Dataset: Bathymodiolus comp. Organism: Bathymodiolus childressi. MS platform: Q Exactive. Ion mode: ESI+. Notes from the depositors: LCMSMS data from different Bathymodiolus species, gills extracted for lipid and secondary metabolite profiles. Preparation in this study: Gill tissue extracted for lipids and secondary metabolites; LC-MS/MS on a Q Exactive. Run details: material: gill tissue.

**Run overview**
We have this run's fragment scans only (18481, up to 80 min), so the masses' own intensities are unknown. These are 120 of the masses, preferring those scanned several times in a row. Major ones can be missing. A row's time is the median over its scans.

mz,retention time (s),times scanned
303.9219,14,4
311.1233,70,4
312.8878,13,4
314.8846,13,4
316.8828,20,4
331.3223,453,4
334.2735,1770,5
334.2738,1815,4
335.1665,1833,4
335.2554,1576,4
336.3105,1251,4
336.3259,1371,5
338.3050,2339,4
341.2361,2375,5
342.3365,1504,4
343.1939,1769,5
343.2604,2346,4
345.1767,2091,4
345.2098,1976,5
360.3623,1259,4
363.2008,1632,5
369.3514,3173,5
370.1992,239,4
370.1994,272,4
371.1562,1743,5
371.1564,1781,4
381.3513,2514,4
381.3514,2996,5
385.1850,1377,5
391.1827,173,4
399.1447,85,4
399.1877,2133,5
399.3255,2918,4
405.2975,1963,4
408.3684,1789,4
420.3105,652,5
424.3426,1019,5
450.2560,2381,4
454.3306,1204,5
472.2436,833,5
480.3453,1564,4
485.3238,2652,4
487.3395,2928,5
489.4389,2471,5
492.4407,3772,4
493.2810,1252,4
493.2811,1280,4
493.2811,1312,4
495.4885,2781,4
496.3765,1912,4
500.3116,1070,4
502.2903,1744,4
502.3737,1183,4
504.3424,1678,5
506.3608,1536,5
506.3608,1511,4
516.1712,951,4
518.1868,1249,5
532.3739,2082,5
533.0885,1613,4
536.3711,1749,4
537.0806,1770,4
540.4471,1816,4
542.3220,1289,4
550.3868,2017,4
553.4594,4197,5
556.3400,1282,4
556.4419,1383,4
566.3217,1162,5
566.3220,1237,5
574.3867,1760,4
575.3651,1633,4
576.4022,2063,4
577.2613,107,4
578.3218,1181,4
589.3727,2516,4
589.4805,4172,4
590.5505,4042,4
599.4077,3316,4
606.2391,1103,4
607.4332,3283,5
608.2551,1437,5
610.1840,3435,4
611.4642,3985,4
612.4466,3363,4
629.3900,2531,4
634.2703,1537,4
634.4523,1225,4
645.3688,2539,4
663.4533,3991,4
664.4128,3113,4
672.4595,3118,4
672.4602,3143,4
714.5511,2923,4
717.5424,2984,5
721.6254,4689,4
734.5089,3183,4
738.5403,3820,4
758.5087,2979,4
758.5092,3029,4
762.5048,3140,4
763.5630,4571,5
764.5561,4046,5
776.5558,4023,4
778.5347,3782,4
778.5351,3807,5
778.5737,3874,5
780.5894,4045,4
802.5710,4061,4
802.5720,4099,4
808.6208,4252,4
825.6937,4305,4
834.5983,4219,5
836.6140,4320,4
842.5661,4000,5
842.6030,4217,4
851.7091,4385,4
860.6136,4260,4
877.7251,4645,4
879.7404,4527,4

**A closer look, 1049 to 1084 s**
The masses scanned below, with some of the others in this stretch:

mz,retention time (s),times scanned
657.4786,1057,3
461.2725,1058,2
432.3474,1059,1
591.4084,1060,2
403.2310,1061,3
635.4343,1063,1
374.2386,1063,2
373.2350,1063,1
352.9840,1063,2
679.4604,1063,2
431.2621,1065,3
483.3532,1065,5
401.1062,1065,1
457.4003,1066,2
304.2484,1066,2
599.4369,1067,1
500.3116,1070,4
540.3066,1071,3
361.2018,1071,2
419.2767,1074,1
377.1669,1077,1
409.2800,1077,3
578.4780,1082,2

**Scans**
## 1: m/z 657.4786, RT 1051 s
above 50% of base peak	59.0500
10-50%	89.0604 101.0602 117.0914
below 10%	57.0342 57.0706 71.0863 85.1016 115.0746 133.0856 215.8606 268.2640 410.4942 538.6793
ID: Tentatively PPG (11), CC(O)COC(C)COC(C)COC(C)COC(C)COC(C)COC(C)COC(C)COC(C)COC(C)COC(C)CO (C33H68O12, [M+H]+).
Chance of each structure for C33H68O12 [M+H]+:
PPG (11), CC(O)COC(C)COC(C)COC(C)COC(C)COC(C)COC(C)COC(C)COC(C)COC(C)COC(C)CO 68%
something else 32%
Assigned peaks:
m/z 59.0500 C3H7O+
m/z 71.0863 C5H11+
m/z 85.1016 C6H13+
m/z 89.0604 C4H9O2+
m/z 101.0602 C5H9O2+
m/z 117.0914 C6H13O2+
m/z 133.0856 C6H13O3+

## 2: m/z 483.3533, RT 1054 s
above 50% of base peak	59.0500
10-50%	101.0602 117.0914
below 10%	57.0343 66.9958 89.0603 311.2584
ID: Tentatively PPG (8), CC(O)COC(C)COC(C)COC(C)COC(C)COC(C)COC(C)COC(C)CO (C24H50O9, [M+H]+).
Chance of each structure for C24H50O9 [M+H]+:
PPG (8), CC(O)COC(C)COC(C)COC(C)COC(C)COC(C)COC(C)COC(C)CO 58%
something else 42%
Assigned peaks:
m/z 57.0343 C3H5O+
m/z 59.0500 C3H7O+
m/z 89.0603 C4H9O2+
m/z 101.0602 C5H9O2+
m/z 117.0914 C6H13O2+

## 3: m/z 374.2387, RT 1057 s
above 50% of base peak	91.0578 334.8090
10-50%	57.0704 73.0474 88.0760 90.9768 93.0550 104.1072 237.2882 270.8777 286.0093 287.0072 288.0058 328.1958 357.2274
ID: Low-mass fragments fit 104.1072 C5H14NO+, 93.0550 C3H9O3+, 88.0760 C4H10NO+, 57.0704 C4H9+. Possible markers: 104.1072 (choline).

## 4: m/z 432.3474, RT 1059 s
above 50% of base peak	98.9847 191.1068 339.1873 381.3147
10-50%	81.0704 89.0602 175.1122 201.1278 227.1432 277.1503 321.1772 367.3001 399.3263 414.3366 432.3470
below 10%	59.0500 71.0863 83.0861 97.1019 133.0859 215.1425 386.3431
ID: Tentative composition C27H46NO3+.

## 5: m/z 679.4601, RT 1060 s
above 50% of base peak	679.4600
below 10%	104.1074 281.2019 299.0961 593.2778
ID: Tentative composition C33H68NaO12+. This ion alone may not settle the call.

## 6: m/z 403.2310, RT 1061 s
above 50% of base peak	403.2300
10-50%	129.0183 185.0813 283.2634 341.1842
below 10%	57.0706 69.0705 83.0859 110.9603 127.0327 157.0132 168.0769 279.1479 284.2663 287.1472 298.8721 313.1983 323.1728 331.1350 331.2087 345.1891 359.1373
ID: Low-mass fragments fit 168.0769 C7H10N3O2+, 69.0705 C5H9+, 57.0706 C4H9+.

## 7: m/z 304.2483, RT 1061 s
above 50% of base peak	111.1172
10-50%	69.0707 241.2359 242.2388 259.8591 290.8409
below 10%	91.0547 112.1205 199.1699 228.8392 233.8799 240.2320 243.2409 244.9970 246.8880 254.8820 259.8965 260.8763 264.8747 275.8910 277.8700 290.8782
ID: Tentatively 2,2,4-Trimethyl-1,3-pentadienol diisobutyrate, CC(C)C(=O)OCC(C)(C)C(OC(=O)C(C)C)C(C)C (C16H30O4, [M+NH4]+).
Chance of each structure for C16H30O4 [M+NH4]+:
2,2,4-Trimethyl-1,3-pentadienol diisobutyrate, CC(C)C(=O)OCC(C)(C)C(OC(=O)C(C)C)C(C)C 69%
(3-butanoyloxy-2,2,4-trimethylpentyl) butanoate, CCCC(=O)OCC(C)(C)C(OC(=O)CCC)C(C)C 5%
something else 26%
Assigned peaks:
m/z 69.0707 C5H9+
m/z 111.1172 C8H15+
m/z 199.1699 C12H23O2+

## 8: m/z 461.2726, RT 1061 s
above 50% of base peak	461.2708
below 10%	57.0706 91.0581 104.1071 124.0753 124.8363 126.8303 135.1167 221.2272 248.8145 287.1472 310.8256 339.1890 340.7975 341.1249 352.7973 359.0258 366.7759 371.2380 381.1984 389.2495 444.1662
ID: Low-mass fragments fit 104.1071 C5H14NO+, 57.0706 C4H9+. Possible markers: 104.1071 (choline).

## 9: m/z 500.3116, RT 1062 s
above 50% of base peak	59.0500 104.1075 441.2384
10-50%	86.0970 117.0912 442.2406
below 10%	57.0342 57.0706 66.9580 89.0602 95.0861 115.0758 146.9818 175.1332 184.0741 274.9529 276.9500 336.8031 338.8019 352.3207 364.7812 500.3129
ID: Likely formula C24H48NO6P ([M+Na]+, ion C24H48NNaO6P+).
Assigned peaks:
m/z 57.0342 C3H5O+
m/z 59.0500 C3H7O+
m/z 86.0970 C5H12N+
m/z 104.1075 C5H14NO+
m/z 117.0912 C6H13O2+
m/z 146.9818 C2H5NaO4P+
m/z 352.3207 C20H43NNaO2+
m/z 441.2384 C21H39NaO6P+ (loss of C3H9N)
m/z 500.3129 precursor

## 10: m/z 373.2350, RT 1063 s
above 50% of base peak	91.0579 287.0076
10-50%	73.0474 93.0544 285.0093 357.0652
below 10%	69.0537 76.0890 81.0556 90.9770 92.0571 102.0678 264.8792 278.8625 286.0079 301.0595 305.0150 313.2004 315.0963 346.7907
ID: Tentative composition C21H34NaO4+. This ion alone may not settle the call.

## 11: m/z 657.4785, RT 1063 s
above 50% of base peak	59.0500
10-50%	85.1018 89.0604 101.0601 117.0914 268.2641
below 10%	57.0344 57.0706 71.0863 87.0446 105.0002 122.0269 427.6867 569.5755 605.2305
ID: Tentatively PPG (11), CC(O)COC(C)COC(C)COC(C)COC(C)COC(C)COC(C)COC(C)COC(C)COC(C)COC(C)CO (C33H68O12, [M+H]+).
Chance of each structure for C33H68O12 [M+H]+:
PPG (11), CC(O)COC(C)COC(C)COC(C)COC(C)COC(C)COC(C)COC(C)COC(C)COC(C)COC(C)CO 68%
something else 32%
Assigned peaks:
m/z 57.0344 C3H5O+
m/z 59.0500 C3H7O+
m/z 71.0863 C5H11+
m/z 85.1018 C6H13+
m/z 87.0446 C4H7O2+
m/z 89.0604 C4H9O2+
m/z 101.0601 C5H9O2+
m/z 117.0914 C6H13O2+

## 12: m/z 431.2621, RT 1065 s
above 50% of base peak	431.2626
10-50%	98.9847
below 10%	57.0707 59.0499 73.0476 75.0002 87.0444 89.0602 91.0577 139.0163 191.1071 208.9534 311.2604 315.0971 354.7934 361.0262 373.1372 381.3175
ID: Tentative composition C20H40NaO8+. This ion alone may not settle the call.
Assigned peaks:
m/z 57.0707 C4H9+
m/z 59.0499 C3H7O+
m/z 87.0444 C4H7O2+
m/z 89.0602 C4H9O2+
m/z 191.1071 C12H15O2+
m/z 431.2626 precursor

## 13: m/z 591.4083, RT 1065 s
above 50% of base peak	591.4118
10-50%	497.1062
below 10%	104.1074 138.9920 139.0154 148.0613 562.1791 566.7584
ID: Low-mass fragments fit 148.0613 C5H10NO4+, 104.1074 C5H14NO+. Possible markers: 104.1074 (choline).

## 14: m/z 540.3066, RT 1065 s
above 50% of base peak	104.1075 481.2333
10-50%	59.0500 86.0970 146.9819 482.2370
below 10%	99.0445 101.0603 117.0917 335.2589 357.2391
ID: Likely formula C26H48NO7P ([M+Na]+, ion C26H48NNaO7P+). Likely class: Glycerophospholipids.
Assigned peaks:
m/z 59.0500 C3H7O+
m/z 86.0970 C5H12N+
m/z 99.0445 C5H7O2+
m/z 101.0603 C5H9O2+
m/z 104.1075 C5H14NO+
m/z 117.0917 C6H13O2+
m/z 146.9819 C2H5NaO4P+
m/z 335.2589 C21H35O3+
m/z 481.2333 C23H39NaO7P+ (loss of C3H9N)

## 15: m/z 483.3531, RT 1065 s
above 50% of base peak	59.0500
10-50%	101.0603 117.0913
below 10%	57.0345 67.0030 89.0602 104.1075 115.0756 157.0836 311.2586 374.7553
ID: Tentatively PPG (8), CC(O)COC(C)COC(C)COC(C)COC(C)COC(C)COC(C)COC(C)CO (C24H50O9, [M+H]+).
Chance of each structure for C24H50O9 [M+H]+:
PPG (8), CC(O)COC(C)COC(C)COC(C)COC(C)COC(C)COC(C)COC(C)CO 57%
something else 43%
Assigned peaks:
m/z 57.0345 C3H5O+
m/z 59.0500 C3H7O+
m/z 89.0602 C4H9O2+
m/z 101.0603 C5H9O2+
m/z 117.0913 C6H13O2+

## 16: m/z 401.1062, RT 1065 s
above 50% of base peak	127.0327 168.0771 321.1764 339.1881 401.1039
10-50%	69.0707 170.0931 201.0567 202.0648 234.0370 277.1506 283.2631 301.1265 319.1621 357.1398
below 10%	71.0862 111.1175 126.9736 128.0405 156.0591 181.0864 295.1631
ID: Likely formula C14H20N6O4S2 ([M+H]+, ion C14H21N6O4S2+).
Chance of each structure for C14H20N6O4S2 [M+H]+:
ovothiol A disulfide, Cn1cnc(SSc2ncn(C)c2CC(N)C(=O)O)c1CC(N)C(=O)O 26%
Cn1cnc(CC(N)C(=O)O)c1SSc1c(CC(N)C(=O)O)ncn1C 15%
something else 59%
Assigned peaks:
m/z 69.0707 C5H9+
m/z 71.0862 C5H11+
m/z 111.1175 C8H15+
m/z 127.0327 C5H7N2S+
m/z 156.0591 C6H10N3S+
m/z 168.0771 C7H10N3O2+
m/z 170.0931 C7H12N3O2+
m/z 202.0648 C7H12N3O2S+
m/z 234.0370 C7H12N3O2S2+
m/z 301.1265 C11H21N6S2+ (loss of C3O4)
m/z 401.1039 precursor

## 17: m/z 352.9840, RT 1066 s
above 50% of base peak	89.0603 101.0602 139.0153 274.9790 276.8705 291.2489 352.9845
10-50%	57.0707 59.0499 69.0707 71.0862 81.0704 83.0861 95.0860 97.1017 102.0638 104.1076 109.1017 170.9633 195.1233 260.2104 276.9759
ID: Low-mass fragments fit 109.1017 C8H13+, 104.1076 C5H14NO+, 101.0602 C5H9O2+, 97.1017 C7H13+, 95.0860 C7H11+, 89.0603 C4H9O2+, 83.0861 C6H11+, 81.0704 C6H9+, 71.0862 C5H11+, 69.0707 C5H9+, 59.0499 C3H7O+. Possible markers: 89.0603 (polyethylene glycol unit).

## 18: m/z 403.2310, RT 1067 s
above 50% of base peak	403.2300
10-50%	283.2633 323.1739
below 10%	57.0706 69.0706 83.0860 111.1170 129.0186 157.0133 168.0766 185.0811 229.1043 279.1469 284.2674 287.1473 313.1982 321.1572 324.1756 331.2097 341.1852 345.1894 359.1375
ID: Low-mass fragments fit 129.0186 C5H5O4+, 57.0706 C4H9+.

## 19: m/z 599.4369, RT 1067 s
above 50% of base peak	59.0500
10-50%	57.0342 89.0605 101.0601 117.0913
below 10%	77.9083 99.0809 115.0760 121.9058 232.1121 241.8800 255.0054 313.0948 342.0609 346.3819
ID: Tentatively CC(O)COC(C)COC(C)COC(C)COC(C)COCC(C)OCC(C)OCC(C)OCC(C)OCC(C)O or a related isomer (C30H62O11, [M+H]+). Likely class: Organooxygen compounds.
Assigned peaks:
m/z 57.0342 C3H5O+
m/z 59.0500 C3H7O+
m/z 89.0605 C4H9O2+
m/z 101.0601 C5H9O2+
m/z 117.0913 C6H13O2+

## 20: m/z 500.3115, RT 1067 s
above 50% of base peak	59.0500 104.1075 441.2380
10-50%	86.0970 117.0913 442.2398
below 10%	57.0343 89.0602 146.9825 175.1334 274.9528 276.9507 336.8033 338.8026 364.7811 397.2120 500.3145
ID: Likely formula C24H48NO6P ([M+Na]+, ion C24H48NNaO6P+). Likely class: Glycerophospholipids.
Assigned peaks:
m/z 57.0343 C3H5O+
m/z 59.0500 C3H7O+
m/z 86.0970 C5H12N+
m/z 104.1075 C5H14NO+
m/z 117.0913 C6H13O2+
m/z 146.9825 C2H5NaO4P+
m/z 441.2380 C21H39NaO6P+ (loss of C3H9N)
m/z 500.3145 precursor

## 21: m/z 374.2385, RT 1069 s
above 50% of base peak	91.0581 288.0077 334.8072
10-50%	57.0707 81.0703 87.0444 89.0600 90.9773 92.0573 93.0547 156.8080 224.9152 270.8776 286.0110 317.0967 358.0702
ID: Low-mass fragments fit 93.0547 C3H9O3+, 89.0600 C4H9O2+, 87.0444 C4H7O2+, 81.0703 C6H9+. Possible markers: 89.0600 (polyethylene glycol unit).

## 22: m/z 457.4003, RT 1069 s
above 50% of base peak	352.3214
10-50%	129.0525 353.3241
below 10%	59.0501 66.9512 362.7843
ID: Likely formula C26H52N2O4 ([M+H]+, ion C26H53N2O4+). Likely class: Fatty Acyls.
Chance of each structure for C26H52N2O4 [M+H]+:
CCCCCCCCC=CCCCCCCCC(=O)N(CCO)CCN(CCO)CCO 48%
something else 52%
Assigned peaks:
m/z 59.0501 C3H7O+
m/z 352.3214 C22H42NO2+

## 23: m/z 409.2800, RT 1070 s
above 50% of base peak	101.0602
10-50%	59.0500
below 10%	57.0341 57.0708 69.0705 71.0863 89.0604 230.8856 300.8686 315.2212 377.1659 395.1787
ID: Likely formula C20H40O8 ([M+H]+, ion C20H41O8+).
Chance of each structure for C20H40O8 [M+H]+:
CC(=O)OCC(C)OCC(C)OCC(C)OCC(C)OCC(C)OCC(C)O (in silico) 5%
CC(=O)OC(C)COC(C)COC(C)COC(C)COC(C)COC(C)CO (in silico) 5%
something else 90%
Assigned peaks:
m/z 59.0500 C3H7O+
m/z 101.0602 C5H9O2+

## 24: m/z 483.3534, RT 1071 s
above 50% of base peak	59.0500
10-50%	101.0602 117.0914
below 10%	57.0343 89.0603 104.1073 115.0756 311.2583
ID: Tentatively PPG (8), CC(O)COC(C)COC(C)COC(C)COC(C)COC(C)COC(C)COC(C)CO (C24H50O9, [M+H]+).
Chance of each structure for C24H50O9 [M+H]+:
PPG (8), CC(O)COC(C)COC(C)COC(C)COC(C)COC(C)COC(C)COC(C)CO 58%
something else 42%
Assigned peaks:
m/z 57.0343 C3H5O+
m/z 59.0500 C3H7O+
m/z 89.0603 C4H9O2+
m/z 101.0602 C5H9O2+
m/z 115.0756 C6H11O2+
m/z 117.0914 C6H13O2+

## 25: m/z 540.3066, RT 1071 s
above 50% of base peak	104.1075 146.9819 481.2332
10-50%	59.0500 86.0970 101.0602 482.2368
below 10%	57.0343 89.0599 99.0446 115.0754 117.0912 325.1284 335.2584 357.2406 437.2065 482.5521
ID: A weak lead: LPC 18:3, C26H48NO7P, [M+Na]+.
Assigned peaks:
m/z 59.0500 C3H7O+
m/z 86.0970 C5H12N+
m/z 99.0446 C5H7O2+
m/z 101.0602 C5H9O2+
m/z 104.1075 C5H14NO+
m/z 117.0912 C6H13O2+
m/z 146.9819 C2H5NaO4P+
m/z 335.2584 C21H35O3+
m/z 481.2332 C23H39NaO7P+ (loss of C3H9N)

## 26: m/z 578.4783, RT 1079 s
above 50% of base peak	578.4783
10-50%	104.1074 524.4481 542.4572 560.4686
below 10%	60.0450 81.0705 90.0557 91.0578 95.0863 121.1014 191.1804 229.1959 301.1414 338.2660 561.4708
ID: Likely formula C35H63NO5 ([M+H]+, ion C35H64NO5+).
Assigned peaks:
m/z 60.0450 C2H6NO+
m/z 81.0705 C6H9+
m/z 90.0557 C3H8NO2+
m/z 95.0863 C7H11+
m/z 104.1074 C5H14NO+
m/z 121.1014 C9H13+
m/z 191.1804 C14H23+
m/z 229.1959 C17H25+
m/z 524.4481 C35H58NO2+ (loss of 3 H2O)
m/z 542.4572 C35H60NO3+ (loss of 2 H2O)
m/z 560.4686 C35H62NO4+ (loss of H2O)
m/z 578.4783 precursor

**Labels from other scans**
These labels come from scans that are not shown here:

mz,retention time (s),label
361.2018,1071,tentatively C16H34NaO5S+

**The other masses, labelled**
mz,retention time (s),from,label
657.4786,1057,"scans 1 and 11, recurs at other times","tentatively PPG (11), C33H68O12 [M+H]+, usually a lab contaminant (perhaps background, or a peak's tail)"
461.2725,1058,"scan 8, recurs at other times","unlabelled (perhaps background, or a peak's tail)"
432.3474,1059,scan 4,tentatively C27H46NO3+
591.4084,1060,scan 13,unlabelled
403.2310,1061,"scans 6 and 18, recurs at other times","unlabelled (perhaps background, or a peak's tail)"
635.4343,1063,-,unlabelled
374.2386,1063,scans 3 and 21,unlabelled
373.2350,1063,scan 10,tentatively C21H34NaO4+
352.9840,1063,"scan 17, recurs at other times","unlabelled (perhaps background, or a peak's tail)"
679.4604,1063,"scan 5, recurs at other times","tentatively C33H68NaO12+ (perhaps background, or a peak's tail)"
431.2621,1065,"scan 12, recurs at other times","tentatively C20H40NaO8+ (perhaps background, or a peak's tail)"
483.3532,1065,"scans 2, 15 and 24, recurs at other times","tentatively PPG (8), C24H50O9 [M+H]+, usually a lab contaminant (perhaps background, or a peak's tail)"
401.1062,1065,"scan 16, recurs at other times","probably C14H20N6O4S2 [M+H]+ (perhaps background, or a peak's tail)"
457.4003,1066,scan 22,probably C26H52N2O4 [M+H]+
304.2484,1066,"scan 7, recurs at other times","tentatively 2,2,4-Trimethyl-1,3-pentadienol diisobutyrate, C16H30O4 [M+NH4]+, usually a lab contaminant (perhaps background, or a peak's tail)"
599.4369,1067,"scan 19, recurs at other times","tentatively CC(O)COC(C)COC(C)COC(C)COC(C)COCC(C)OCC(C)OCC(C)OCC(C)OCC(C)O or an isomer, C30H62O11 [M+H]+, usually a lab contaminant (perhaps background, or a peak's tail)"
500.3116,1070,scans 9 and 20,probably C24H48NO6P [M+Na]+
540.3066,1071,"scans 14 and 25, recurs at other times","tentatively LPC 18:3, C26H48NO7P [M+Na]+ (perhaps background, or a peak's tail)"
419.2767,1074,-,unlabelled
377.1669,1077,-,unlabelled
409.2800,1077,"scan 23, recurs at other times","probably C20H40O8 [M+H]+ (perhaps background, or a peak's tail)"
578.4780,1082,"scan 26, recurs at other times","probably C35H63NO5 [M+H]+ (perhaps background, or a peak's tail)"